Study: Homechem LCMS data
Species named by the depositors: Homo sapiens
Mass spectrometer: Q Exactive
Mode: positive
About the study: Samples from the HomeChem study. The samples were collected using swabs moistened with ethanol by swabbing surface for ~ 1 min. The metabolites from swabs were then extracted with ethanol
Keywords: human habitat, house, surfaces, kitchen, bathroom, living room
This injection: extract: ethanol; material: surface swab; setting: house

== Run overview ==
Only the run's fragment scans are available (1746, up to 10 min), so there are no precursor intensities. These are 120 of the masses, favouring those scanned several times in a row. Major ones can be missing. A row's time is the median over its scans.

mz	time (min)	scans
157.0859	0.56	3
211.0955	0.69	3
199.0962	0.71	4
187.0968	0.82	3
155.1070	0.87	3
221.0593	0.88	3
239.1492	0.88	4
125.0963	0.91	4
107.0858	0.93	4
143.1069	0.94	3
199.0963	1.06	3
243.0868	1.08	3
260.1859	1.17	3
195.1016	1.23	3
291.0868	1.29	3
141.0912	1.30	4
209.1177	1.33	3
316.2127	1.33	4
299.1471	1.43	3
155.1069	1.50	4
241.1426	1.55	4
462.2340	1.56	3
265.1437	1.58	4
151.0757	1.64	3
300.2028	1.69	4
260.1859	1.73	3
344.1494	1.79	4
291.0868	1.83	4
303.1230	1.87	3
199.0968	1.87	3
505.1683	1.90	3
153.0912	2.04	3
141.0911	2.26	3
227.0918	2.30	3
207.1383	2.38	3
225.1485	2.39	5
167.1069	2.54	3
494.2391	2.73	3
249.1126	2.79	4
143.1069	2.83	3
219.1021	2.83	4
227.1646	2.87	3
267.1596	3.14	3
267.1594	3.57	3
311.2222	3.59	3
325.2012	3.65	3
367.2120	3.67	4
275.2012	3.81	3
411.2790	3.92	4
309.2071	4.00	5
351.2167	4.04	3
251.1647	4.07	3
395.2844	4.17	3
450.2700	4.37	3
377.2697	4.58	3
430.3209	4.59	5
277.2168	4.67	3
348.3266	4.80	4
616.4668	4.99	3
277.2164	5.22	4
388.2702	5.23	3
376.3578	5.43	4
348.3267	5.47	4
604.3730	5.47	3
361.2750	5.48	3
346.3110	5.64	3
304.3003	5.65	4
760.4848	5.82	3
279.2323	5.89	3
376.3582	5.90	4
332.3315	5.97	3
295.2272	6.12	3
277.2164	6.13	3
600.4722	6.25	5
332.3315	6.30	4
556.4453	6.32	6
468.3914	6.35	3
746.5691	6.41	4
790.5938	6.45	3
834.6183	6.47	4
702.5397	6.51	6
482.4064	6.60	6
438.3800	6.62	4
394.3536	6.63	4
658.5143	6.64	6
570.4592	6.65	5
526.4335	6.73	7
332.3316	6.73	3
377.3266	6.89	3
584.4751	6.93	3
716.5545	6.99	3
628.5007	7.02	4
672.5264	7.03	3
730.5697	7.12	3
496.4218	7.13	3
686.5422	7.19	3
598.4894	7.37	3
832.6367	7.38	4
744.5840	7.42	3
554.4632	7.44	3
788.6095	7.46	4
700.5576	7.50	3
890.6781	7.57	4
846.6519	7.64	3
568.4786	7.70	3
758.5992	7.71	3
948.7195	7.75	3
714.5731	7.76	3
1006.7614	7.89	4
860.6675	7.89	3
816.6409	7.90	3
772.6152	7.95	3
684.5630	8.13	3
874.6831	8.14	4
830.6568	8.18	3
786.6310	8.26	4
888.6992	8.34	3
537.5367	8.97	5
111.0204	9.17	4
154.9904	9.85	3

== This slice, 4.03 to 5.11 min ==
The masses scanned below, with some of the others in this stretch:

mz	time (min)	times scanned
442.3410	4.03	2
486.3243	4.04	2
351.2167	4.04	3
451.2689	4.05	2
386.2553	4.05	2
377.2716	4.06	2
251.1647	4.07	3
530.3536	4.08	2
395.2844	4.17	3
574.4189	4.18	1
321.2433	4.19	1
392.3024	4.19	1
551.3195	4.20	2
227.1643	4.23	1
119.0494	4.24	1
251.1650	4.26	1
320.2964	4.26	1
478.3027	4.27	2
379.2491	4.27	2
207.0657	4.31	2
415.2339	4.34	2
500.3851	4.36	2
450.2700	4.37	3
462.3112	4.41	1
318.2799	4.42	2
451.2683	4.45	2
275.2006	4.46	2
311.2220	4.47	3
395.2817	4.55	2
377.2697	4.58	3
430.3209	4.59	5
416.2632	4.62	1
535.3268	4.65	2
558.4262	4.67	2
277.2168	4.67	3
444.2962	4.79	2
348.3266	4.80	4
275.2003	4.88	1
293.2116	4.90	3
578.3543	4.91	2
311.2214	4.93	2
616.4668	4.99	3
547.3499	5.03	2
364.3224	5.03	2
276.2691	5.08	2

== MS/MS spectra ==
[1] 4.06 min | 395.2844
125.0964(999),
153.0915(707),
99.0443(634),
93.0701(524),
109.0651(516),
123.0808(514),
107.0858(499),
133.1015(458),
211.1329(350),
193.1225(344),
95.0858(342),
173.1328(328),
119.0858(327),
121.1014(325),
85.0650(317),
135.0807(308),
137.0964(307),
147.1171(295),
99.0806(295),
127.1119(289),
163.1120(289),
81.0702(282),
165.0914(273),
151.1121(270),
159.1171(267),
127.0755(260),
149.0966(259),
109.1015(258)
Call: Small ions: 173.1328 C13H17+, 165.0914 C10H13O2+, 163.1120 C11H15O+, 159.1171 C12H15+, 153.0915 C9H13O2+, 151.1121 C10H15O+, 149.0966 C10H13O+, 147.1171 C11H15+, 137.0964 C9H13O+, 135.0807 C9H11O+, 133.1015 C10H13+, 127.1119 C8H15O+, 127.0755 C7H11O2+, 125.0964 C8H13O+, 123.0808 C8H11O+, 121.1014 C9H13+, 119.0858 C9H11+, 109.1015 C8H13+, 109.0651 C7H9O+, 107.0858 C8H11+, 99.0806 C6H11O+, 99.0443 C5H7O2+, 95.0858 C7H11+, 93.0701 C7H9+, 85.0650 C5H9O+, 81.0702 C6H9+. No formula scored well. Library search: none.

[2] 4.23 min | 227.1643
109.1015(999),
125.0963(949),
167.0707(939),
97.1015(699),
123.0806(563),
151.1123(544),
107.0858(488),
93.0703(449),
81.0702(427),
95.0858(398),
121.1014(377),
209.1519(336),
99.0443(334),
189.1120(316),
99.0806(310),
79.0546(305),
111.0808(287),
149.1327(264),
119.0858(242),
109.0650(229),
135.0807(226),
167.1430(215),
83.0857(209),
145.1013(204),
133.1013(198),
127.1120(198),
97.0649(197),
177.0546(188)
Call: Likely formula C13H22O3 ([M+H]+, ion C13H23O3+).
Fragment ions: 167.1430 C11H19O+ (loss of C2H4O2); 151.1123 C10H15O+ (loss of C3H8O2); 149.1327 C11H17+ (loss of C2H6O3); 145.1013 C11H13+; 133.1013 C10H13+; 127.1120 C8H15O+; 125.0963 C8H13O+; 123.0806 C8H11O+; 121.1014 C9H13+; 119.0858 C9H11+; 111.0808 C7H11O+; 109.1015 C8H13+; 109.0650 C7H9O+; 107.0858 C8H11+; 99.0806 C6H11O+; 99.0443 C5H7O2+; 97.1015 C7H13+; 97.0649 C6H9O+; 95.0858 C7H11+; 93.0703 C7H9+; 83.0857 C6H11+; 81.0702 C6H9+; 79.0546 C6H7+

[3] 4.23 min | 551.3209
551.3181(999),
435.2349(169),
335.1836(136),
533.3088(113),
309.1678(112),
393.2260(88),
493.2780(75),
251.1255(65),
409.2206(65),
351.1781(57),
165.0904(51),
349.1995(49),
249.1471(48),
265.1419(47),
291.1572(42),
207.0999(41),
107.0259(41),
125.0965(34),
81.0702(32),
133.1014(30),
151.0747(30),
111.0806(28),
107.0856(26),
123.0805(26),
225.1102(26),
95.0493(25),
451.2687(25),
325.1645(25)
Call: Ion formula probably C28H48NaO9+.
Fragment ions: 551.3181 C28H48NaO9+ (precursor); 533.3088 C28H46NaO8+ (loss of H2O); 493.2780 C25H42NaO8+ (loss of C3H6O); 435.2349 C22H36NaO7+; 409.2206 C20H34NaO7+; 393.2260 C20H34NaO6+; 351.1781 C17H28NaO6+; 349.1995 C18H30NaO5+; 335.1836 C17H28NaO5+; 325.1645 C17H25O6+; 309.1678 C15H26NaO5+; 291.1572 C15H24NaO4+; 265.1419 C13H22NaO4+; 251.1255 C12H20NaO4+; 249.1471 C13H22NaO3+; 225.1102 C10H18NaO4+; 207.0999 C10H16NaO3+; 165.0904 C10H13O2+; 151.0747 C9H11O2+; 133.1014 C10H13+; 125.0965 C8H13O+; 123.0805 C8H11O+; 111.0806 C7H11O+; 107.0856 C8H11+; 95.0493 C6H7O+; 81.0702 C6H9+

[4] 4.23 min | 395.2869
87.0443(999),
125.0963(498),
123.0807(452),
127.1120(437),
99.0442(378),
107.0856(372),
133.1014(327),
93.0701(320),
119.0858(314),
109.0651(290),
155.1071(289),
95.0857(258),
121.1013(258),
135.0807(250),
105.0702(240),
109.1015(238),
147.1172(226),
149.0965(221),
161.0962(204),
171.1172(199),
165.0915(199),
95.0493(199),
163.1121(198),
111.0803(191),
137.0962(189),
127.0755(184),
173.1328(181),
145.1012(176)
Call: Small ions: 173.1328 C13H17+, 171.1172 C13H15+, 165.0915 C10H13O2+, 163.1121 C11H15O+, 155.1071 C9H15O2+, 149.0965 C10H13O+, 147.1172 C11H15+, 145.1012 C11H13+, 137.0962 C9H13O+, 135.0807 C9H11O+, 133.1014 C10H13+, 127.1120 C8H15O+, 127.0755 C7H11O2+, 125.0963 C8H13O+, 123.0807 C8H11O+, 121.1013 C9H13+, 119.0858 C9H11+, 111.0803 C7H11O+, 109.1015 C8H13+, 109.0651 C7H9O+, 107.0856 C8H11+, 105.0702 C8H9+, 99.0442 C5H7O2+, 95.0857 C7H11+, 95.0493 C6H7O+, 93.0701 C7H9+, 87.0443 C4H7O2+. No formula scored well. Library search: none.

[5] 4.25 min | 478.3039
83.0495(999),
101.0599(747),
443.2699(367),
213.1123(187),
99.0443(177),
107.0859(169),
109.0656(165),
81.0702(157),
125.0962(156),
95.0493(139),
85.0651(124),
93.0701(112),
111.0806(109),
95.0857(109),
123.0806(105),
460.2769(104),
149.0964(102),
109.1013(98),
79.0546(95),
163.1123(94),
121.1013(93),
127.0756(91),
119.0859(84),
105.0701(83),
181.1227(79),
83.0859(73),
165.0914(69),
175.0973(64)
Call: Ion formula probably C23H44NO9+.
Fragment ions: 213.1123 C11H17O4+; 181.1227 C11H17O2+; 175.0973 C8H15O4+; 165.0914 C10H13O2+; 163.1123 C11H15O+; 149.0964 C10H13O+; 127.0756 C7H11O2+; 125.0962 C8H13O+; 123.0806 C8H11O+; 121.1013 C9H13+; 119.0859 C9H11+; 111.0806 C7H11O+; 109.1013 C8H13+; 109.0656 C7H9O+; 107.0859 C8H11+; 105.0701 C8H9+; 101.0599 C5H9O2+; 99.0443 C5H7O2+; 95.0857 C7H11+; 95.0493 C6H7O+; 93.0701 C7H9+; 85.0651 C5H9O+; 83.0859 C6H11+; 83.0495 C5H7O+; 81.0702 C6H9+; 79.0546 C6H7+

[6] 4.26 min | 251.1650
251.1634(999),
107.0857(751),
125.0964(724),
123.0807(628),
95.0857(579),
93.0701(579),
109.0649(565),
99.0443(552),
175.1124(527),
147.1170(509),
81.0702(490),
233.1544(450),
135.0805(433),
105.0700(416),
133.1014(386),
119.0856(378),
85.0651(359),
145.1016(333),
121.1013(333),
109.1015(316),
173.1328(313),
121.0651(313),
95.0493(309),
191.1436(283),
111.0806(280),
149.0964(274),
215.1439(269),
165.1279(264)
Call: Likely formula C15H22O3 ([M+H]+, ion C15H23O3+). A better scan would help confirm this.
Structure candidates for C15H22O3 [M+H]+, most likely first: 2-cis,4-trans-xanthoxin, CC(C=CC12OC1(C)CC(O)CC2(C)C)=CC=O: 24%; none of these: 76%
Fragment ions: 251.1634 C15H23O3+ (precursor); 233.1544 C15H21O2+ (loss of H2O); 215.1439 C15H19O+ (loss of 2 H2O); 191.1436 C13H19O+ (loss of C2H4O2); 175.1124 C12H15O+ (loss of C3H8O2); 173.1328 C13H17+ (loss of C2H6O3); 165.1279 C11H17O+ (loss of C4H6O2); 149.0964 C10H13O+; 147.1170 C11H15+; 145.1016 C11H13+; 135.0805 C9H11O+; 133.1014 C10H13+; 125.0964 C8H13O+; 123.0807 C8H11O+; 121.1013 C9H13+; 121.0651 C8H9O+; 119.0856 C9H11+; 111.0806 C7H11O+; 109.1015 C8H13+; 109.0649 C7H9O+; 107.0857 C8H11+; 105.0700 C8H9+; 99.0443 C5H7O2+; 95.0857 C7H11+; 95.0493 C6H7O+; 93.0701 C7H9+; 85.0651 C5H9O+; 81.0702 C6H9+

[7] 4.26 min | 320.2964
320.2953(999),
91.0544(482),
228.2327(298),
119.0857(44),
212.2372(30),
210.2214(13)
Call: Likely formula C21H38NO ([M]+, ion C21H38NO+).
Fragment ions: 320.2953 C21H38NO+ (precursor); 228.2327 C14H30NO+ (loss of C7H8); 212.2372 C14H30N+; 119.0857 C9H11+; 91.0544 C7H7+

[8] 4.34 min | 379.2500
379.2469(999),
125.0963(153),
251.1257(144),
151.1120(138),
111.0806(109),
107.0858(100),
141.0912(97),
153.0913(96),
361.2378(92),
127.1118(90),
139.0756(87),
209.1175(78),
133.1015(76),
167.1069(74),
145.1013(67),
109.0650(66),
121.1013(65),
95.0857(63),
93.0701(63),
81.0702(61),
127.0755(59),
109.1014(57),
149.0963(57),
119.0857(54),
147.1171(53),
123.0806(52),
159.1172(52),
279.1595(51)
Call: Likely formula C22H34O5 ([M+H]+, ion C22H35O5+).
Fragment ions: 379.2469 C22H35O5+ (precursor); 361.2378 C22H33O4+ (loss of H2O); 279.1595 C16H23O4+; 209.1175 C12H17O3+; 167.1069 C10H15O2+; 159.1172 C12H15+; 153.0913 C9H13O2+; 151.1120 C10H15O+; 149.0963 C10H13O+; 147.1171 C11H15+; 145.1013 C11H13+; 141.0912 C8H13O2+; 139.0756 C8H11O2+; 133.1015 C10H13+; 127.1118 C8H15O+; 127.0755 C7H11O2+; 125.0963 C8H13O+; 123.0806 C8H11O+; 121.1013 C9H13+; 119.0857 C9H11+; 111.0806 C7H11O+; 109.1014 C8H13+; 109.0650 C7H9O+; 107.0858 C8H11+; 95.0857 C7H11+; 93.0701 C7H9+; 81.0702 C6H9+

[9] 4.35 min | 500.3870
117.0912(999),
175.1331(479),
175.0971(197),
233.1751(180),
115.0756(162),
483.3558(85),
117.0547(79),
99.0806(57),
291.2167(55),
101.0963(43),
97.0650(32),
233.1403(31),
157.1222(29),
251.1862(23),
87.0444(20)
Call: Small ions: 117.0912 C6H13O2+, 117.0547 C5H9O3+, 115.0756 C6H11O2+, 99.0806 C6H11O+. Formula candidates: C28H55NO4P+, score 0.25. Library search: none.

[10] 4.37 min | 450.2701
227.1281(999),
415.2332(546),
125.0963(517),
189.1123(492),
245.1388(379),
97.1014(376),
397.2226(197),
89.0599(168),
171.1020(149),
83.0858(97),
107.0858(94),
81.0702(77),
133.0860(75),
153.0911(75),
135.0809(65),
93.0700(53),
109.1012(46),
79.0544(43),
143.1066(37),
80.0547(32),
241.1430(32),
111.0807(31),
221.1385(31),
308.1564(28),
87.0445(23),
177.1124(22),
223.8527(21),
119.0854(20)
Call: Ion formula probably C21H40NO9+.
Fragment ions: 415.2332 C21H35O8+ (loss of H2O + NH3); 397.2226 C21H33O7+ (loss of 2 H2O + NH3); 245.1388 C12H21O5+; 227.1281 C12H19O4+; 189.1123 C9H17O4+; 171.1020 C9H15O3+; 153.0911 C9H13O2+; 135.0809 C9H11O+; 133.0860 C6H13O3+; 125.0963 C8H13O+; 109.1012 C8H13+; 107.0858 C8H11+; 97.1014 C7H13+; 93.0700 C7H9+; 89.0599 C4H9O2+; 83.0858 C6H11+; 81.0702 C6H9+; 79.0544 C6H7+

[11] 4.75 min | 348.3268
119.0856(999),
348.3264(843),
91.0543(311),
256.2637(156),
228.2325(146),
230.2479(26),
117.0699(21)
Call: The ion is C23H42NO+. Class: Benzene and substituted derivatives.
Fragment ions: 348.3264 C23H42NO+ (precursor); 256.2637 C16H34NO+ (loss of C7H8); 228.2325 C14H30NO+; 119.0856 C9H11+; 91.0543 C7H7+

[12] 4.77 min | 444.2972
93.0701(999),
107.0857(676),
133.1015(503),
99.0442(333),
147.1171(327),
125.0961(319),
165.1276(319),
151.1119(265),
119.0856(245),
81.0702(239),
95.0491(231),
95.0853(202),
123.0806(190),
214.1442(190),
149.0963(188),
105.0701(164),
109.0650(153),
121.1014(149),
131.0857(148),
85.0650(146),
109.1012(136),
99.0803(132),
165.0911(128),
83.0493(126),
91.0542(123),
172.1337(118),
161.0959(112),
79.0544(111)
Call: Likely formula C23H38O7 ([M+NH4]+, ion C23H42NO7+).
Fragment ions: 214.1442 C11H20NO3+; 172.1337 C9H18NO2+; 165.1276 C11H17O+; 165.0911 C10H13O2+; 161.0959 C11H13O+; 151.1119 C10H15O+; 149.0963 C10H13O+; 147.1171 C11H15+; 133.1015 C10H13+; 131.0857 C10H11+; 125.0961 C8H13O+; 123.0806 C8H11O+; 121.1014 C9H13+; 119.0856 C9H11+; 109.1012 C8H13+; 109.0650 C7H9O+; 107.0857 C8H11+; 105.0701 C8H9+; 99.0803 C6H11O+; 99.0442 C5H7O2+; 95.0853 C7H11+; 95.0491 C6H7O+; 93.0701 C7H9+; 91.0542 C7H7+; 85.0650 C5H9O+; 83.0493 C5H7O+; 81.0702 C6H9+; 79.0544 C6H7+

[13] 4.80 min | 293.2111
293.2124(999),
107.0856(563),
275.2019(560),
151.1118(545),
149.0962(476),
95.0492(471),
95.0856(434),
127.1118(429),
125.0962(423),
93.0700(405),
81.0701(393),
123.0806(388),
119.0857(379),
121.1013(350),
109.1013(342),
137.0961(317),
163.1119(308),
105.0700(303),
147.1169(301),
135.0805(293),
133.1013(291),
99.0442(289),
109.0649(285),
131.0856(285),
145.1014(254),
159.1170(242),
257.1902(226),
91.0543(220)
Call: The ion is C18H29O3+. Class: Fatty Acyls.
Fragment ions: 293.2124 C18H29O3+ (precursor); 275.2019 C18H27O2+ (loss of H2O); 257.1902 C18H25O+ (loss of 2 H2O); 163.1119 C11H15O+; 159.1170 C12H15+; 151.1118 C10H15O+; 149.0962 C10H13O+; 147.1169 C11H15+; 145.1014 C11H13+; 137.0961 C9H13O+; 135.0805 C9H11O+; 133.1013 C10H13+; 131.0856 C10H11+; 127.1118 C8H15O+; 125.0962 C8H13O+; 123.0806 C8H11O+; 121.1013 C9H13+; 119.0857 C9H11+; 109.1013 C8H13+; 109.0649 C7H9O+; 107.0856 C8H11+; 105.0700 C8H9+; 99.0442 C5H7O2+; 95.0856 C7H11+; 95.0492 C6H7O+; 93.0700 C7H9+; 91.0543 C7H7+; 81.0701 C6H9+

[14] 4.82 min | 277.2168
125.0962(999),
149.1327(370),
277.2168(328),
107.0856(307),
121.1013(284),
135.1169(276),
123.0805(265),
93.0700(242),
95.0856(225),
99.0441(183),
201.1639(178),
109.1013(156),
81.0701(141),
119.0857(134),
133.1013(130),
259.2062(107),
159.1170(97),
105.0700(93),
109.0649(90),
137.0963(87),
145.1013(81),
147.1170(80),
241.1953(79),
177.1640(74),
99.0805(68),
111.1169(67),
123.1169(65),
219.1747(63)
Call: The ion is C18H29O2+.
Fragment ions: 277.2168 C18H29O2+ (precursor); 259.2062 C18H27O+ (loss of H2O); 241.1953 C18H25+ (loss of 2 H2O); 219.1747 C15H23O+ (loss of C3H6O); 201.1639 C15H21+ (loss of C3H8O2); 177.1640 C13H21+; 159.1170 C12H15+; 149.1327 C11H17+; 147.1170 C11H15+; 145.1013 C11H13+; 137.0963 C9H13O+; 135.1169 C10H15+; 133.1013 C10H13+; 125.0962 C8H13O+; 123.1169 C9H15+; 123.0805 C8H11O+; 121.1013 C9H13+; 119.0857 C9H11+; 111.1169 C8H15+; 109.1013 C8H13+; 109.0649 C7H9O+; 107.0856 C8H11+; 105.0700 C8H9+; 99.0805 C6H11O+; 99.0441 C5H7O2+; 95.0856 C7H11+; 93.0700 C7H9+; 81.0701 C6H9+

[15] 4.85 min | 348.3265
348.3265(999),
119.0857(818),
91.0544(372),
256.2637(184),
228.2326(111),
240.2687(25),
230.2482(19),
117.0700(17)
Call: The ion is C23H42NO+.
Fragment ions: 348.3265 C23H42NO+ (precursor); 256.2637 C16H34NO+ (loss of C7H8); 228.2326 C14H30NO+; 119.0857 C9H11+; 91.0544 C7H7+

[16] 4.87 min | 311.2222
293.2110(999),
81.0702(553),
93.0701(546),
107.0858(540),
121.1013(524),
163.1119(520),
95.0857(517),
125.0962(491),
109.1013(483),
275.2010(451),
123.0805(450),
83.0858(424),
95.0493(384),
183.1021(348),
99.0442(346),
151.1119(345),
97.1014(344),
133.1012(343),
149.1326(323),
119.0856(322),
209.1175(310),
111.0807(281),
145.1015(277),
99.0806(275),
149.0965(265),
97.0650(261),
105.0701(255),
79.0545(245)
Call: The ion is C18H31O4+.
Fragment ions: 293.2110 C18H29O3+ (loss of H2O); 275.2010 C18H27O2+ (loss of 2 H2O); 209.1175 C12H17O3+; 183.1021 C10H15O3+; 163.1119 C11H15O+; 151.1119 C10H15O+; 149.1326 C11H17+; 149.0965 C10H13O+; 145.1015 C11H13+; 133.1012 C10H13+; 125.0962 C8H13O+; 123.0805 C8H11O+; 121.1013 C9H13+; 119.0856 C9H11+; 111.0807 C7H11O+; 109.1013 C8H13+; 107.0858 C8H11+; 105.0701 C8H9+; 99.0806 C6H11O+; 99.0442 C5H7O2+; 97.1014 C7H13+; 97.0650 C6H9O+; 95.0857 C7H11+; 95.0493 C6H7O+; 93.0701 C7H9+; 83.0858 C6H11+; 81.0702 C6H9+; 79.0545 C6H7+

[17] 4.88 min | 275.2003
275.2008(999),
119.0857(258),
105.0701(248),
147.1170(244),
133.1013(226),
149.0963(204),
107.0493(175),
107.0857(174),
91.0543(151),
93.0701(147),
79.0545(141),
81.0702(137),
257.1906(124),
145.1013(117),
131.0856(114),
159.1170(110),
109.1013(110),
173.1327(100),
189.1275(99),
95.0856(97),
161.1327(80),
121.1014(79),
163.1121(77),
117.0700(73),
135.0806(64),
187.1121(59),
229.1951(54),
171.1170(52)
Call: The ion is C18H27O2+. Class: Fatty Acyls.
Fragment ions: 275.2008 C18H27O2+ (precursor); 257.1906 C18H25O+ (loss of H2O); 229.1951 C17H25+ (loss of CH2O2); 189.1275 C13H17O+ (loss of C5H10O); 187.1121 C13H15O+ (loss of C5H12O); 173.1327 C13H17+; 171.1170 C13H15+; 163.1121 C11H15O+; 161.1327 C12H17+; 159.1170 C12H15+; 149.0963 C10H13O+; 147.1170 C11H15+; 145.1013 C11H13+; 135.0806 C9H11O+; 133.1013 C10H13+; 131.0856 C10H11+; 121.1014 C9H13+; 119.0857 C9H11+; 117.0700 C9H9+; 109.1013 C8H13+; 107.0857 C8H11+; 107.0493 C7H7O+; 105.0701 C8H9+; 95.0856 C7H11+; 93.0701 C7H9+; 91.0543 C7H7+; 81.0702 C6H9+; 79.0545 C6H7+

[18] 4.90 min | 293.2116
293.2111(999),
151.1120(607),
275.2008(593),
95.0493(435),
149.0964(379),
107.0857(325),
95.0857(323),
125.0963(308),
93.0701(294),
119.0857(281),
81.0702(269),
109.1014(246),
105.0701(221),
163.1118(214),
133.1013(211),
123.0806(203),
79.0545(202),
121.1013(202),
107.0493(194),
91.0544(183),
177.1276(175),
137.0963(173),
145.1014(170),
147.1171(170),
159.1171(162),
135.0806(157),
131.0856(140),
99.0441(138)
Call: The ion is C18H29O3+. Class: Fatty Acyls.
Fragment ions: 293.2111 C18H29O3+ (precursor); 275.2008 C18H27O2+ (loss of H2O); 177.1276 C12H17O+; 163.1118 C11H15O+; 159.1171 C12H15+; 151.1120 C10H15O+; 149.0964 C10H13O+; 147.1171 C11H15+; 145.1014 C11H13+; 137.0963 C9H13O+; 135.0806 C9H11O+; 133.1013 C10H13+; 131.0856 C10H11+; 125.0963 C8H13O+; 123.0806 C8H11O+; 121.1013 C9H13+; 119.0857 C9H11+; 109.1014 C8H13+; 107.0857 C8H11+; 107.0493 C7H7O+; 105.0701 C8H9+; 99.0441 C5H7O2+; 95.0857 C7H11+; 95.0493 C6H7O+; 93.0701 C7H9+; 91.0544 C7H7+; 81.0702 C6H9+; 79.0545 C6H7+

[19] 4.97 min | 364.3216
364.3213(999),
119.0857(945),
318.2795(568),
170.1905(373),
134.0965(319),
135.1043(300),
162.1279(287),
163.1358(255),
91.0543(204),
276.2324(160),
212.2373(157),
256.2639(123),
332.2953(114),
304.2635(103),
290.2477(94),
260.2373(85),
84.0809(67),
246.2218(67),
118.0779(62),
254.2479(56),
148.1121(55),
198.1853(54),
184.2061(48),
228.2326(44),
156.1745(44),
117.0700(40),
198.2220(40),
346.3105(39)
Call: The ion is C23H42NO2+.
Fragment ions: 364.3213 C23H42NO2+ (precursor); 346.3105 C23H40NO+ (loss of H2O); 332.2953 C22H38NO+ (loss of CH4O); 318.2795 C21H36NO+ (loss of C2H6O); 304.2635 C20H34NO+ (loss of C3H8O); 290.2477 C19H32NO+ (loss of C4H10O); 276.2324 C18H30NO+ (loss of C5H12O); 260.2373 C18H30N+; 256.2639 C16H34NO+; 254.2479 C16H32NO+; 246.2218 C17H28N+; 228.2326 C14H30NO+; 212.2373 C14H30N+; 198.2220 C13H28N+; 198.1853 C12H24NO+; 184.2061 C12H26N+; 170.1905 C11H24N+; 163.1358 C11H17N+•; 162.1279 C11H16N+; 156.1745 C10H22N+; 148.1121 C10H14N+; 135.1043 C9H13N+•; 134.0965 C9H12N+; 119.0857 C9H11+; 117.0700 C9H9+; 91.0543 C7H7+; 84.0809 C5H10N+

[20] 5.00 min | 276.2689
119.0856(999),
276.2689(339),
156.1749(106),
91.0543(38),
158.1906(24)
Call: The ion is C19H34N+. Class: Benzene and substituted derivatives.
Fragment ions: 276.2689 C19H34N+ (precursor); 156.1749 C10H22N+; 119.0856 C9H11+

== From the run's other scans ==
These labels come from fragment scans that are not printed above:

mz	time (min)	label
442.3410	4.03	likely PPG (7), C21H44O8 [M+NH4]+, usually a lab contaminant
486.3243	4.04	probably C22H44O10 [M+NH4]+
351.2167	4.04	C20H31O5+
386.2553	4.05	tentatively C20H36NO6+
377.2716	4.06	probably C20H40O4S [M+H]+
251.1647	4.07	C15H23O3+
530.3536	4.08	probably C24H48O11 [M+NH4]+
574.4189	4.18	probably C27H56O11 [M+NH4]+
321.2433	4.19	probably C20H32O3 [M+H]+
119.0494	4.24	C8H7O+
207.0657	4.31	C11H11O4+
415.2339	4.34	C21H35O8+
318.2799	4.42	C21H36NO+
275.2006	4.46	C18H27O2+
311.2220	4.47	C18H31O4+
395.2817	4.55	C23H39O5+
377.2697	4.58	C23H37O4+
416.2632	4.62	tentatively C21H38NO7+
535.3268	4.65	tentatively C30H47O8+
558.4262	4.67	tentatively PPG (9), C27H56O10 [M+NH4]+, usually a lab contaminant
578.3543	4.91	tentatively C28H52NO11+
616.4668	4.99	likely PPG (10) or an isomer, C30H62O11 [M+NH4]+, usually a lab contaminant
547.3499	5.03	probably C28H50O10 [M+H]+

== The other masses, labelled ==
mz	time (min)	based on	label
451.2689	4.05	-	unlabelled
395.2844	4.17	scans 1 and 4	unlabelled
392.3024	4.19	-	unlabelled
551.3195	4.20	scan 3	tentatively C28H48NaO9+
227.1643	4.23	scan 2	probably C13H22O3 [M+H]+
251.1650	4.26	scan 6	probably C15H22O3 [M+H]+
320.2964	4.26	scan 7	probably C21H38NO [M]+
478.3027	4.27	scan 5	tentatively C23H44NO9+
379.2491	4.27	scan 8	probably C22H34O5 [M+H]+
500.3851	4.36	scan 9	unlabelled
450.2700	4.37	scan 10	tentatively C21H40NO9+
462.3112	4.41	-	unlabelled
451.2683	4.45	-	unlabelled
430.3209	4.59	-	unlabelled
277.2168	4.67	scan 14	C18H29O2+
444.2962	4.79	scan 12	probably C23H38O7 [M+NH4]+
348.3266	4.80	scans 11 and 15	C23H42NO+
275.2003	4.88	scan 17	C18H27O2+
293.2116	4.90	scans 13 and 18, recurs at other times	C18H29O3+ (perhaps background, or a peak's tail)
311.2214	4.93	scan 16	C18H31O4+
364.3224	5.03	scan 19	C23H42NO2+
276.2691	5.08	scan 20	C19H34N+